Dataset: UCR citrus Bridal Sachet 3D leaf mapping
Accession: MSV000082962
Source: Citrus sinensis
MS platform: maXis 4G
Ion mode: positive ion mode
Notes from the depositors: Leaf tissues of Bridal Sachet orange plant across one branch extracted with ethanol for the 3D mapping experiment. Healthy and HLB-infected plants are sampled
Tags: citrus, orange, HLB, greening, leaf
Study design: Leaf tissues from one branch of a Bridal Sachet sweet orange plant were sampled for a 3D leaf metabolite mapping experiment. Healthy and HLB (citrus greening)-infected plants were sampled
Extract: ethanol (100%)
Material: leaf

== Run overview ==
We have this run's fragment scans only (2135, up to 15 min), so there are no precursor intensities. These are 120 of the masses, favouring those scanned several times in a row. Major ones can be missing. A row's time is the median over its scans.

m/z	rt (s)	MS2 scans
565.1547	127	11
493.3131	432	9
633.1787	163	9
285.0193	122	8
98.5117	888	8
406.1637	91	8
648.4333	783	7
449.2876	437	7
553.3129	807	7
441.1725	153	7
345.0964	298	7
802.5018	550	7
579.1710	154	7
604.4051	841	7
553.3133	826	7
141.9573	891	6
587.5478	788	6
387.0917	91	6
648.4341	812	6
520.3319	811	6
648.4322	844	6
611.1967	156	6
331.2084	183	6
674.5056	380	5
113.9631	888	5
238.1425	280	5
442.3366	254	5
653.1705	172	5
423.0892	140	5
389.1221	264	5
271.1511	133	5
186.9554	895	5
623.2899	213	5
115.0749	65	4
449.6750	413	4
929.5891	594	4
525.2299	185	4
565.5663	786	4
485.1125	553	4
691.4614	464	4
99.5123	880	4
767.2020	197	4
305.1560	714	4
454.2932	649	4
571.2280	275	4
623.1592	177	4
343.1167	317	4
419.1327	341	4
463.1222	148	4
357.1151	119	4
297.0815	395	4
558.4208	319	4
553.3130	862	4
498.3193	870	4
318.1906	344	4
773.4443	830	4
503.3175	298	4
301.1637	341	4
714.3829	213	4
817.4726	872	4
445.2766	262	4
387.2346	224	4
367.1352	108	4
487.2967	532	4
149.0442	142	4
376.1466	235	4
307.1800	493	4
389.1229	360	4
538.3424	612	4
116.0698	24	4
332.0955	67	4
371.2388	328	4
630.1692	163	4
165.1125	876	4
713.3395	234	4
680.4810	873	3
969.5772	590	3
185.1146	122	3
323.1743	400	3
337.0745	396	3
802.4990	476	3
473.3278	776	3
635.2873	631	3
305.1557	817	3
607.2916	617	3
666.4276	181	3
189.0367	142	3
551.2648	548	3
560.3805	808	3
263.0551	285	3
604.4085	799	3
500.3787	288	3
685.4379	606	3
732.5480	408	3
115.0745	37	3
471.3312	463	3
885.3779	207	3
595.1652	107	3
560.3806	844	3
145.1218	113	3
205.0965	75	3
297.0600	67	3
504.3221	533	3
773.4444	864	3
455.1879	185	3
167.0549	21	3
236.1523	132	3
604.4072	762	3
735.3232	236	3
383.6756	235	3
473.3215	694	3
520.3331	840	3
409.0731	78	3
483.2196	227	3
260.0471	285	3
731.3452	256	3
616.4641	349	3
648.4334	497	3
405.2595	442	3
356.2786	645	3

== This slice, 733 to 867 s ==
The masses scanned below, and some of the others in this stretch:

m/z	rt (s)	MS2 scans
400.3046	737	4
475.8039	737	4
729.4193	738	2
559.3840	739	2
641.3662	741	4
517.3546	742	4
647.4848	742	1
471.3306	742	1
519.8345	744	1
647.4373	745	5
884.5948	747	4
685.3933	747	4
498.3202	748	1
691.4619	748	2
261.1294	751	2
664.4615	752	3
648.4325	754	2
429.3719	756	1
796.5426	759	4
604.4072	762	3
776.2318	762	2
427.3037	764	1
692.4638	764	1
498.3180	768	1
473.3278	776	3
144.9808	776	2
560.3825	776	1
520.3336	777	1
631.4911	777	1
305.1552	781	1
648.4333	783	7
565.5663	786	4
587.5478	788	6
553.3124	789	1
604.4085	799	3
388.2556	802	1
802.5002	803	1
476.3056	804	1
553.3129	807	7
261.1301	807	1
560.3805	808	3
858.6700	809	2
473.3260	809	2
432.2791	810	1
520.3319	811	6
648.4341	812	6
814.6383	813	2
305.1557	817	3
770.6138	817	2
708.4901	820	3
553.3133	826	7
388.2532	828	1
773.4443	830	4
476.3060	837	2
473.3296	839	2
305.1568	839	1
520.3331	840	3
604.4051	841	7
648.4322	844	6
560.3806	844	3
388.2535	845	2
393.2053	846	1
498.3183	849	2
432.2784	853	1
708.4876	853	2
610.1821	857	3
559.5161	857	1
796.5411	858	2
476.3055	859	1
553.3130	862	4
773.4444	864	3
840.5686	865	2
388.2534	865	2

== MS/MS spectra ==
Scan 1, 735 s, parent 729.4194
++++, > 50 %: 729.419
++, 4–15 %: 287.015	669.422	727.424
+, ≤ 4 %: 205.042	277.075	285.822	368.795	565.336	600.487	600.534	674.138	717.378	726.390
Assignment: Best ion formula, uncertain: C36H66KO12+. This ion alone may not settle the call.

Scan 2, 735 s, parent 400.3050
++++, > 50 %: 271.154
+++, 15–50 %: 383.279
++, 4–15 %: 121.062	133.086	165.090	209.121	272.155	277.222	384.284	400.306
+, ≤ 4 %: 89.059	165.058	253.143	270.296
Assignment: [M+NH4]+ of C22H38O5; best candidate, uncertain: Triton X-45(n=4), CC(C)(C)CC(C)(C)c1ccc(OCCOCCOCCOCCO)cc1.
Chance of each structure for C22H38O5 [M+NH4]+: Triton X-45(n=4), CC(C)(C)CC(C)(C)c1ccc(OCCOCCOCCOCCO)cc1, p=0.67; CCCCCC(C)(C)c1ccc(OCCOCCOCCOCCO)cc1, p=0.03; something else, p=0.30
Assigned peaks: 165.090 C10H13O2+; 271.154 C14H23O5+ loss of C8H19N; 383.279 C22H39O5+ loss of NH3; 400.306 C22H42NO5+ precursor

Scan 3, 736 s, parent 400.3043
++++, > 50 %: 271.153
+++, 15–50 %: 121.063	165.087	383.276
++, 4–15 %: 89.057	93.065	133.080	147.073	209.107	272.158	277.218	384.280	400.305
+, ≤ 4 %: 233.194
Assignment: [M+NH4]+ of C22H38O5; best candidate, uncertain: Triton X-45(n=4), CC(C)(C)CC(C)(C)c1ccc(OCCOCCOCCOCCO)cc1. Class: Benzene and substituted derivatives. A better scan would help confirm this.
Chance of each structure for C22H38O5 [M+NH4]+: Triton X-45(n=4), CC(C)(C)CC(C)(C)c1ccc(OCCOCCOCCOCCO)cc1, p=0.65; something else, p=0.35
Assigned peaks: 121.063 C8H9O+; 271.153 C14H23O5+ loss of C8H19N; 383.276 C22H39O5+ loss of NH3; 400.305 C22H42NO5+ precursor

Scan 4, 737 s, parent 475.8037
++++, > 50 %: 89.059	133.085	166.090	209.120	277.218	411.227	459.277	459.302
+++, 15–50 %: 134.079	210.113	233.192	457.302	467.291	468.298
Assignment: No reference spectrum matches. Formula: undetermined. Small ions: 134.079 C5H12NO3+, 89.059 C4H9O2+.

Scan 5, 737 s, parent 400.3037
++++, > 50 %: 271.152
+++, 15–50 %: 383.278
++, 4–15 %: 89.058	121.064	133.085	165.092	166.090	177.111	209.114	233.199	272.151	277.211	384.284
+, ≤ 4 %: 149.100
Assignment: C22H42NO5+; most likely C22H38O5 as [M+NH4]+. No structure assigned.
Chance of each structure for C22H38O5 [M+NH4]+: Triton X-45(n=4), CC(C)(C)CC(C)(C)c1ccc(OCCOCCOCCOCCO)cc1, p=0.52; CCCCCC(C)(C)c1ccc(OCCOCCOCCOCCO)cc1, p=0.03; something else, p=0.45
Assigned peaks: 121.064 C8H9O+; 165.092 C10H13O2+; 271.152 C14H23O5+ loss of C8H19N; 383.278 C22H39O5+ loss of NH3

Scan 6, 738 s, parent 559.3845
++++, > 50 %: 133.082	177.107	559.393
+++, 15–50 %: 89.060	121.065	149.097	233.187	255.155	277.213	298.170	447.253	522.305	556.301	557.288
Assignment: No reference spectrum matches. Formula: undetermined. Small ions: 89.060 C4H9O2+.

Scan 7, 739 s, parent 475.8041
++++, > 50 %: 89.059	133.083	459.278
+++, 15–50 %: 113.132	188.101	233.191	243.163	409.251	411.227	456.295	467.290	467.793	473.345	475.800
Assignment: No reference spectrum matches. Formula: undetermined. Small ions: 113.132 C8H17+, 89.059 C4H9O2+.

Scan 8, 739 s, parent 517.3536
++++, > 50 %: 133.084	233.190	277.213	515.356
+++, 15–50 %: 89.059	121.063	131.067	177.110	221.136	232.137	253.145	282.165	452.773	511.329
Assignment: Best ion formula, uncertain: C31H49O6+. A better scan would help confirm this. Much of the strong signal is not assigned to this ion.

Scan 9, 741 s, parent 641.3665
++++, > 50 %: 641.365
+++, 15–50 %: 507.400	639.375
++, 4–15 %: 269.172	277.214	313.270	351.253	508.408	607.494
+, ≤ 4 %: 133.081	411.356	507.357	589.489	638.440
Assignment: [M+K]+ of C32H58O10; best candidate, uncertain: Igepal CA, CC(C)(C)CC(C)(C)c1ccc(OCCOCCOCCOCCOCCOCCOCCOCCOCCO)cc1. Class: Benzene and substituted derivatives. This ion alone may not settle the call.
Assigned peaks: 269.172 C15H25O4+; 277.214 C18H29O2+; 313.270 C19H37O3+; 351.253 C21H35O4+; 507.400 C31H55O5+ loss of CH3KO5; 641.365 C32H58KO10+ precursor

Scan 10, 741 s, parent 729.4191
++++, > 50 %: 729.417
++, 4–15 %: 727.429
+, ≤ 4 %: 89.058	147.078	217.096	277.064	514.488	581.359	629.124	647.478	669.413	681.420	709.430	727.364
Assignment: Best ion formula, uncertain: C36H66KO12+. This ion alone may not settle the call.

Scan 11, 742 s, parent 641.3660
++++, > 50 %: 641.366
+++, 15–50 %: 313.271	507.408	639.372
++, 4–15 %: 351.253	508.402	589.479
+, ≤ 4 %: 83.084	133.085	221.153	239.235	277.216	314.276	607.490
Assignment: C32H58KO10+; most likely C32H58O10 as [M+K]+. No structure assigned. This ion alone may not settle the call.
Assigned peaks: 83.084 C6H11+; 133.085 C6H13O3+; 221.153 C14H21O2+; 239.235 C16H31O+; 277.216 C18H29O2+; 313.271 C19H37O3+; 351.253 C21H35O4+; 507.408 C31H55O5+ loss of CH3KO5; 641.366 C32H58KO10+ precursor

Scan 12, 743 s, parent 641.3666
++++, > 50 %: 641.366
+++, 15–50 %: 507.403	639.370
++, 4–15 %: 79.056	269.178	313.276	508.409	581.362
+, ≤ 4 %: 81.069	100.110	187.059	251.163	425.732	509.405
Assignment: [M+K]+ of C32H58O10; best candidate, uncertain: Igepal CA, CC(C)(C)CC(C)(C)c1ccc(OCCOCCOCCOCCOCCOCCOCCOCCOCCO)cc1. This ion alone may not settle the call.
Assigned peaks: 81.069 C6H9+; 187.059 C8H11O5+; 251.163 C15H23O3+; 507.403 C31H55O5+ loss of CH3KO5; 641.366 C32H58KO10+ precursor

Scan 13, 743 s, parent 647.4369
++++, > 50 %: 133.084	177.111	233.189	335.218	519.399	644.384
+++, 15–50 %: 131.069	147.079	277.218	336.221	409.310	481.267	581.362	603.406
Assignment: Best ion formula, uncertain: C34H63O11+. A better scan would help confirm this.

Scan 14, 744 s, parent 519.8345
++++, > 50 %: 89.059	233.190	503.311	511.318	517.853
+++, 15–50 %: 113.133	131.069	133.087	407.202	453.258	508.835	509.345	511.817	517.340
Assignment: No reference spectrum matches. Formula: undetermined. Small ions: 113.133 C8H17+, 89.059 C4H9O2+.

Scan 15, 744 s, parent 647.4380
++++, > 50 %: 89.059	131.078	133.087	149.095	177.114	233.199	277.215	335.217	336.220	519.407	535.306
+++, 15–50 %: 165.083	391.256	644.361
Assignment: Best ion formula, uncertain: C34H63O11+. A better scan would help confirm this.

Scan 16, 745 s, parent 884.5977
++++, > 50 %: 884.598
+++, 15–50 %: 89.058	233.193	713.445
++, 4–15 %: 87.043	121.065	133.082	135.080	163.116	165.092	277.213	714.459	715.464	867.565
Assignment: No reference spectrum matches. Formula: undetermined. Neutral losses: NH3 to 867.565. Small ions: 89.058 C4H9O2+, 87.043 C4H7O2+.

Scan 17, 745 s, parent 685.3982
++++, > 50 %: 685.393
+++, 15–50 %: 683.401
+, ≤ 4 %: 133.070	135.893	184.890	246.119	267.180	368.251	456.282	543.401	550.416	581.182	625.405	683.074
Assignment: Best ion formula, uncertain: C34H62KO11+. This ion alone may not settle the call.

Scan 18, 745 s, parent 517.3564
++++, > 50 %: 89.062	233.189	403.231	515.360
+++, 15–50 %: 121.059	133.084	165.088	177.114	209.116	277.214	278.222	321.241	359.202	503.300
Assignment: Best ion formula, uncertain: C31H49O6+. A better scan would help confirm this. Much of the strong signal is not assigned to this ion.

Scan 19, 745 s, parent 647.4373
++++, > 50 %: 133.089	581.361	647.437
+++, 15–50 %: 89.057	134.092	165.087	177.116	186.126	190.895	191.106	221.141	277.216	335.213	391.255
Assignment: Best ion formula, uncertain: C34H63O11+. A better scan would help confirm this.

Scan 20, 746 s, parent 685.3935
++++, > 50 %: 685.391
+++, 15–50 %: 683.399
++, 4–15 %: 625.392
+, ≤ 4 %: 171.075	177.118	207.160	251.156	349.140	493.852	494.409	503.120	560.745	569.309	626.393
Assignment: Best ion formula, uncertain: C34H62KO11+. This ion alone may not settle the call.

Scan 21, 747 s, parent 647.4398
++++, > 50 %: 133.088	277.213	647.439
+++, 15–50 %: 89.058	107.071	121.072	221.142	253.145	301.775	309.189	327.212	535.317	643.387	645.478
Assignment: Best ion formula, uncertain: C34H63O11+. A better scan would help confirm this.

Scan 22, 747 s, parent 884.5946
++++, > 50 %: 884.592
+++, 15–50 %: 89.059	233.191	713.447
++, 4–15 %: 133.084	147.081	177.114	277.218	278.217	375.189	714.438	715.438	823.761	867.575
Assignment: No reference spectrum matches. Formula: undetermined. Small ions: 89.059 C4H9O2+.

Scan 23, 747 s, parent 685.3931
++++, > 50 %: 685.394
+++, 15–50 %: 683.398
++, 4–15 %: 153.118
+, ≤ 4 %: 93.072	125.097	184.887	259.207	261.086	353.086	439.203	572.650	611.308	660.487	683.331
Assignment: Best ion formula, uncertain: C34H62KO11+. This ion alone may not settle the call.

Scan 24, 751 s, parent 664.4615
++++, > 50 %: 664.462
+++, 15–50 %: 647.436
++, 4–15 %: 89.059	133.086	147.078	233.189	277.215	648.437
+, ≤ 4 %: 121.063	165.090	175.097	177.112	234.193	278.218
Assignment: [M+NH4]+ of C34H62O11; best candidate, uncertain: Oxtoxynol-10, CC(C)(C)CC(C)(C)c1ccc(OCCOCCOCCOCCOCCOCCOCCOCCOCCOCCO)cc1.
Chance of each structure for C34H62O11 [M+NH4]+: Oxtoxynol-10, CC(C)(C)CC(C)(C)c1ccc(OCCOCCOCCOCCOCCOCCOCCOCCOCCOCCO)cc1, p=0.59; CCCCCCCCc1ccc(OCCOCCOCCOCCOCCOCCOCCOCCOCCOCCO)cc1, p=0.10; CCCCCC(C)(C)c1ccc(OCCOCCOCCOCCOCCOCCOCCOCCOCCOCCO)cc1, p=0.04; something else, p=0.27
Assigned peaks: 89.059 C4H9O2+; 133.086 C6H13O3+; 165.090 C10H13O2+; 175.097 C8H15O4+; 177.112 C8H17O4+; 233.189 C16H25O+; 277.215 C18H29O2+; 647.436 C34H63O11+ loss of NH3

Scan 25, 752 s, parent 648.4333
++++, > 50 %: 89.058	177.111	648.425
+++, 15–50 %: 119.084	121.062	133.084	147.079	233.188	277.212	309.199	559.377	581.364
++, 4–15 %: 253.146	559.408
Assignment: Best ion formula, uncertain: C34H63O11+. The selected precursor is its M+1 isotope peak.

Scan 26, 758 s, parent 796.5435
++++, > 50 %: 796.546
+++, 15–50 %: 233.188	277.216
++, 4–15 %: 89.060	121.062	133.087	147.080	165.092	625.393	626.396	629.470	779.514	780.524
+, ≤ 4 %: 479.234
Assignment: Composition C40H78NO14+; not identified further.
Assigned peaks: 89.060 C4H9O2+; 147.080 C10H11O+; 233.188 C16H25O+; 277.216 C18H29O2+; 629.470 C39H65O6+; 779.514 C40H75O14+ loss of NH3; 796.546 C40H78NO14+ precursor

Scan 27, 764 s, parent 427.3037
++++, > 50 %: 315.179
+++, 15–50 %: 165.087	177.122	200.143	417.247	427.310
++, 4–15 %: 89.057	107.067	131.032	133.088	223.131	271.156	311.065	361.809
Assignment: Composition C24H43O6+; not identified further. This ion alone may not settle the call.
Assigned peaks: 131.032 C5H7O4+; 223.131 C13H19O3+; 315.179 C16H27O6+ loss of C8H16

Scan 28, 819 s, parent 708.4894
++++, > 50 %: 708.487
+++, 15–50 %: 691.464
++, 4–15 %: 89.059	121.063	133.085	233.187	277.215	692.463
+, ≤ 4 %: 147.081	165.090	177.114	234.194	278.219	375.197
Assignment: Composition C36H70NO12+; not identified further.
Assigned peaks: 89.059 C4H9O2+; 121.063 C8H9O+; 133.085 C6H13O3+; 147.081 C10H11O+; 165.090 C10H13O2+; 233.187 C16H25O+; 277.215 C18H29O2+; 691.464 C36H67O12+ loss of NH3; 708.487 C36H70NO12+ precursor

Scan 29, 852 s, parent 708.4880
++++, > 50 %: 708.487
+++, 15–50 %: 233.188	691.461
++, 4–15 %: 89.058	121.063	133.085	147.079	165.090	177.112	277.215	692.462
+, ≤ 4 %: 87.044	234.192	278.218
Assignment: Composition C36H70NO12+; not identified further.
Assigned peaks: 87.044 C4H7O2+; 89.058 C4H9O2+; 121.063 C8H9O+; 133.085 C6H13O3+; 147.079 C10H11O+; 165.090 C10H13O2+; 177.112 C8H17O4+; 233.188 C16H25O+; 277.215 C18H29O2+; 691.461 C36H67O12+ loss of NH3

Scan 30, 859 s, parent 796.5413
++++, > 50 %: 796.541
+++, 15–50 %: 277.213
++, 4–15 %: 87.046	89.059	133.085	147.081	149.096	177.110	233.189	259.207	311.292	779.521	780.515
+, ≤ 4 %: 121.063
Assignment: C40H78NO14+; most likely C40H74O14 as [M+NH4]+. No structure assigned.
Chance of each structure for C40H74O14 [M+NH4]+: Triton X-100.13, CC(C)(C)CC(C)(C)c1ccc(OCCOCCOCCOCCOCCOCCOCCOCCOCCOCCOCCOCCOCCO)cc1, p=0.50; CCCCCCCCc1ccc(OCCOCCOCCOCCOCCOCCOCCOCCOCCOCCOCCOCCOCCO)cc1, p=0.11; something else, p=0.39
Assigned peaks: 89.059 C4H9O2+; 121.063 C8H9O+; 133.085 C6H13O3+; 147.081 C10H11O+; 149.096 C10H13O+; 177.110 C8H17O4+; 233.189 C16H25O+; 259.207 C18H27O+; 277.213 C18H29O2+; 311.292 C20H39O2+; 796.541 C40H78NO14+ precursor

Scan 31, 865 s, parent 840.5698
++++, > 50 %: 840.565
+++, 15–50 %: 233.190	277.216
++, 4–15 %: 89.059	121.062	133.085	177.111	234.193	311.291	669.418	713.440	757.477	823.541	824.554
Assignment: Composition C42H82NO15+; not identified further.
Assigned peaks: 89.059 C4H9O2+; 133.085 C6H13O3+; 177.111 C8H17O4+; 233.190 C16H25O+; 277.216 C18H29O2+; 311.291 C20H39O2+; 823.541 C42H79O15+ loss of NH3; 840.565 C42H82NO15+ precursor

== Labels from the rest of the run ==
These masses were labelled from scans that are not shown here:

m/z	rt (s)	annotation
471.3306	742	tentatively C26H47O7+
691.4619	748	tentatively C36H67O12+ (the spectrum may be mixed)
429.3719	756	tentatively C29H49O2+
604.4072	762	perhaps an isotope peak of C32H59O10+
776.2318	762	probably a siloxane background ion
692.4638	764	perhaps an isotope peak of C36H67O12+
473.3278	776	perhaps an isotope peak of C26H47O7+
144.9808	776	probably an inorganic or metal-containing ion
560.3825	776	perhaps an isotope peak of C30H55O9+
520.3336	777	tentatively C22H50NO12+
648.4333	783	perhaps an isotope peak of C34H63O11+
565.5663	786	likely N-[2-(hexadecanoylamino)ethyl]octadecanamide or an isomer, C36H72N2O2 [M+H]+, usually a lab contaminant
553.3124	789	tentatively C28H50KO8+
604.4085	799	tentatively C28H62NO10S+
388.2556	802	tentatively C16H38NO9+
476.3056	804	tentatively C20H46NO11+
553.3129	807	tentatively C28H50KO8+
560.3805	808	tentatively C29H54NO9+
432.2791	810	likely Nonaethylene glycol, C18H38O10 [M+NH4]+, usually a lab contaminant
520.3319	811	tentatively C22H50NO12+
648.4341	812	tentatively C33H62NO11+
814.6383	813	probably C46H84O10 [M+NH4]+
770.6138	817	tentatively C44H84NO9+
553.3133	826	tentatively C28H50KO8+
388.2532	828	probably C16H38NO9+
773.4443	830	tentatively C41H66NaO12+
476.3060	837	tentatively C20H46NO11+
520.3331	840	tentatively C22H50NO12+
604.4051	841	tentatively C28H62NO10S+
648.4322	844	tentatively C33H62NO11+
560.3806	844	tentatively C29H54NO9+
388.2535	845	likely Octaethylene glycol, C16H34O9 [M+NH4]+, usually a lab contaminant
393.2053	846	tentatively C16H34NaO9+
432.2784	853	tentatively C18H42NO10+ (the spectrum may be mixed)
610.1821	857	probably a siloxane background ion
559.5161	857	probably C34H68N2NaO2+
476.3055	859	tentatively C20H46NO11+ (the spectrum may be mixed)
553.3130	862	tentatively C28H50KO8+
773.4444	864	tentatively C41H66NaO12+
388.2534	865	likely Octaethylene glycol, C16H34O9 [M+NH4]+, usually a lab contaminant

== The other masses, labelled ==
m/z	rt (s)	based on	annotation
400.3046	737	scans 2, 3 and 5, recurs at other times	tentatively Triton X-45(n=4), C22H38O5 [M+NH4]+, usually a lab contaminant (perhaps background, or a peak's tail)
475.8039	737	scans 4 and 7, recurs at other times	unknown (perhaps background, or a peak's tail)
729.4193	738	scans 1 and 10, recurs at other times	tentatively C36H66KO12+ (perhaps background, or a peak's tail)
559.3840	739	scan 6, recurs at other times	unknown (perhaps background, or a peak's tail)
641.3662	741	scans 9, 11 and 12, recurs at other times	tentatively Igepal CA, C32H58O10 [M+K]+, usually a lab contaminant (perhaps background, or a peak's tail)
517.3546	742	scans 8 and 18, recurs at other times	tentatively C31H49O6+ (the spectrum may be mixed) (perhaps background, or a peak's tail)
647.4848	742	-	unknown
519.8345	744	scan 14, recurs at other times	unknown (perhaps background, or a peak's tail)
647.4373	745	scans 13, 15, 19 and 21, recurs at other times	tentatively C34H63O11+ (perhaps background, or a peak's tail)
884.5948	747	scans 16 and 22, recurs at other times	unknown (perhaps background, or a peak's tail)
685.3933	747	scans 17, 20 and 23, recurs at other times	tentatively C34H62KO11+ (perhaps background, or a peak's tail)
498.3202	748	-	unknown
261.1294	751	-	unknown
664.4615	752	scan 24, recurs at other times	tentatively Oxtoxynol-10, C34H62O11 [M+NH4]+, usually a lab contaminant (perhaps background, or a peak's tail)
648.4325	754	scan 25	perhaps an isotope peak of C34H63O11+
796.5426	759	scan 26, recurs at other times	C40H78NO14+ (perhaps background, or a peak's tail)
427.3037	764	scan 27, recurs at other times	probably C24H43O6+ (perhaps background, or a peak's tail)
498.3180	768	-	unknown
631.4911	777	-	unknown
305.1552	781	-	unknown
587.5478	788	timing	probably [M+Na]+ of the molecule that gives 565.5663 (likely N-[2-(hexadecanoylamino)ethyl]octadecanamide or an isomer), usually a lab contaminant
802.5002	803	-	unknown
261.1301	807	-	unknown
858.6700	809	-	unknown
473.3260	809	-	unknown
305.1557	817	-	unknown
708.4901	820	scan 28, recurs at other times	C36H70NO12+ (perhaps background, or a peak's tail)
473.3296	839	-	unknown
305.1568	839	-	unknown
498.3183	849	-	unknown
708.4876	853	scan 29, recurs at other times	C36H70NO12+ (perhaps background, or a peak's tail)
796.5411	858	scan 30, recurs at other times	probably C40H74O14 [M+NH4]+ (perhaps background, or a peak's tail)
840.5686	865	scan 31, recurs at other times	C42H82NO15+ (perhaps background, or a peak's tail)

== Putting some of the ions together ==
- At 786 s, 2 masses probably come from one molecule, likely N-[2-(hexadecanoylamino)ethyl]octadecanamide or an isomer (C36H72N2O2), usually a lab contaminant: 565.5663 [M+H]+ and 587.5478 [M+Na]+.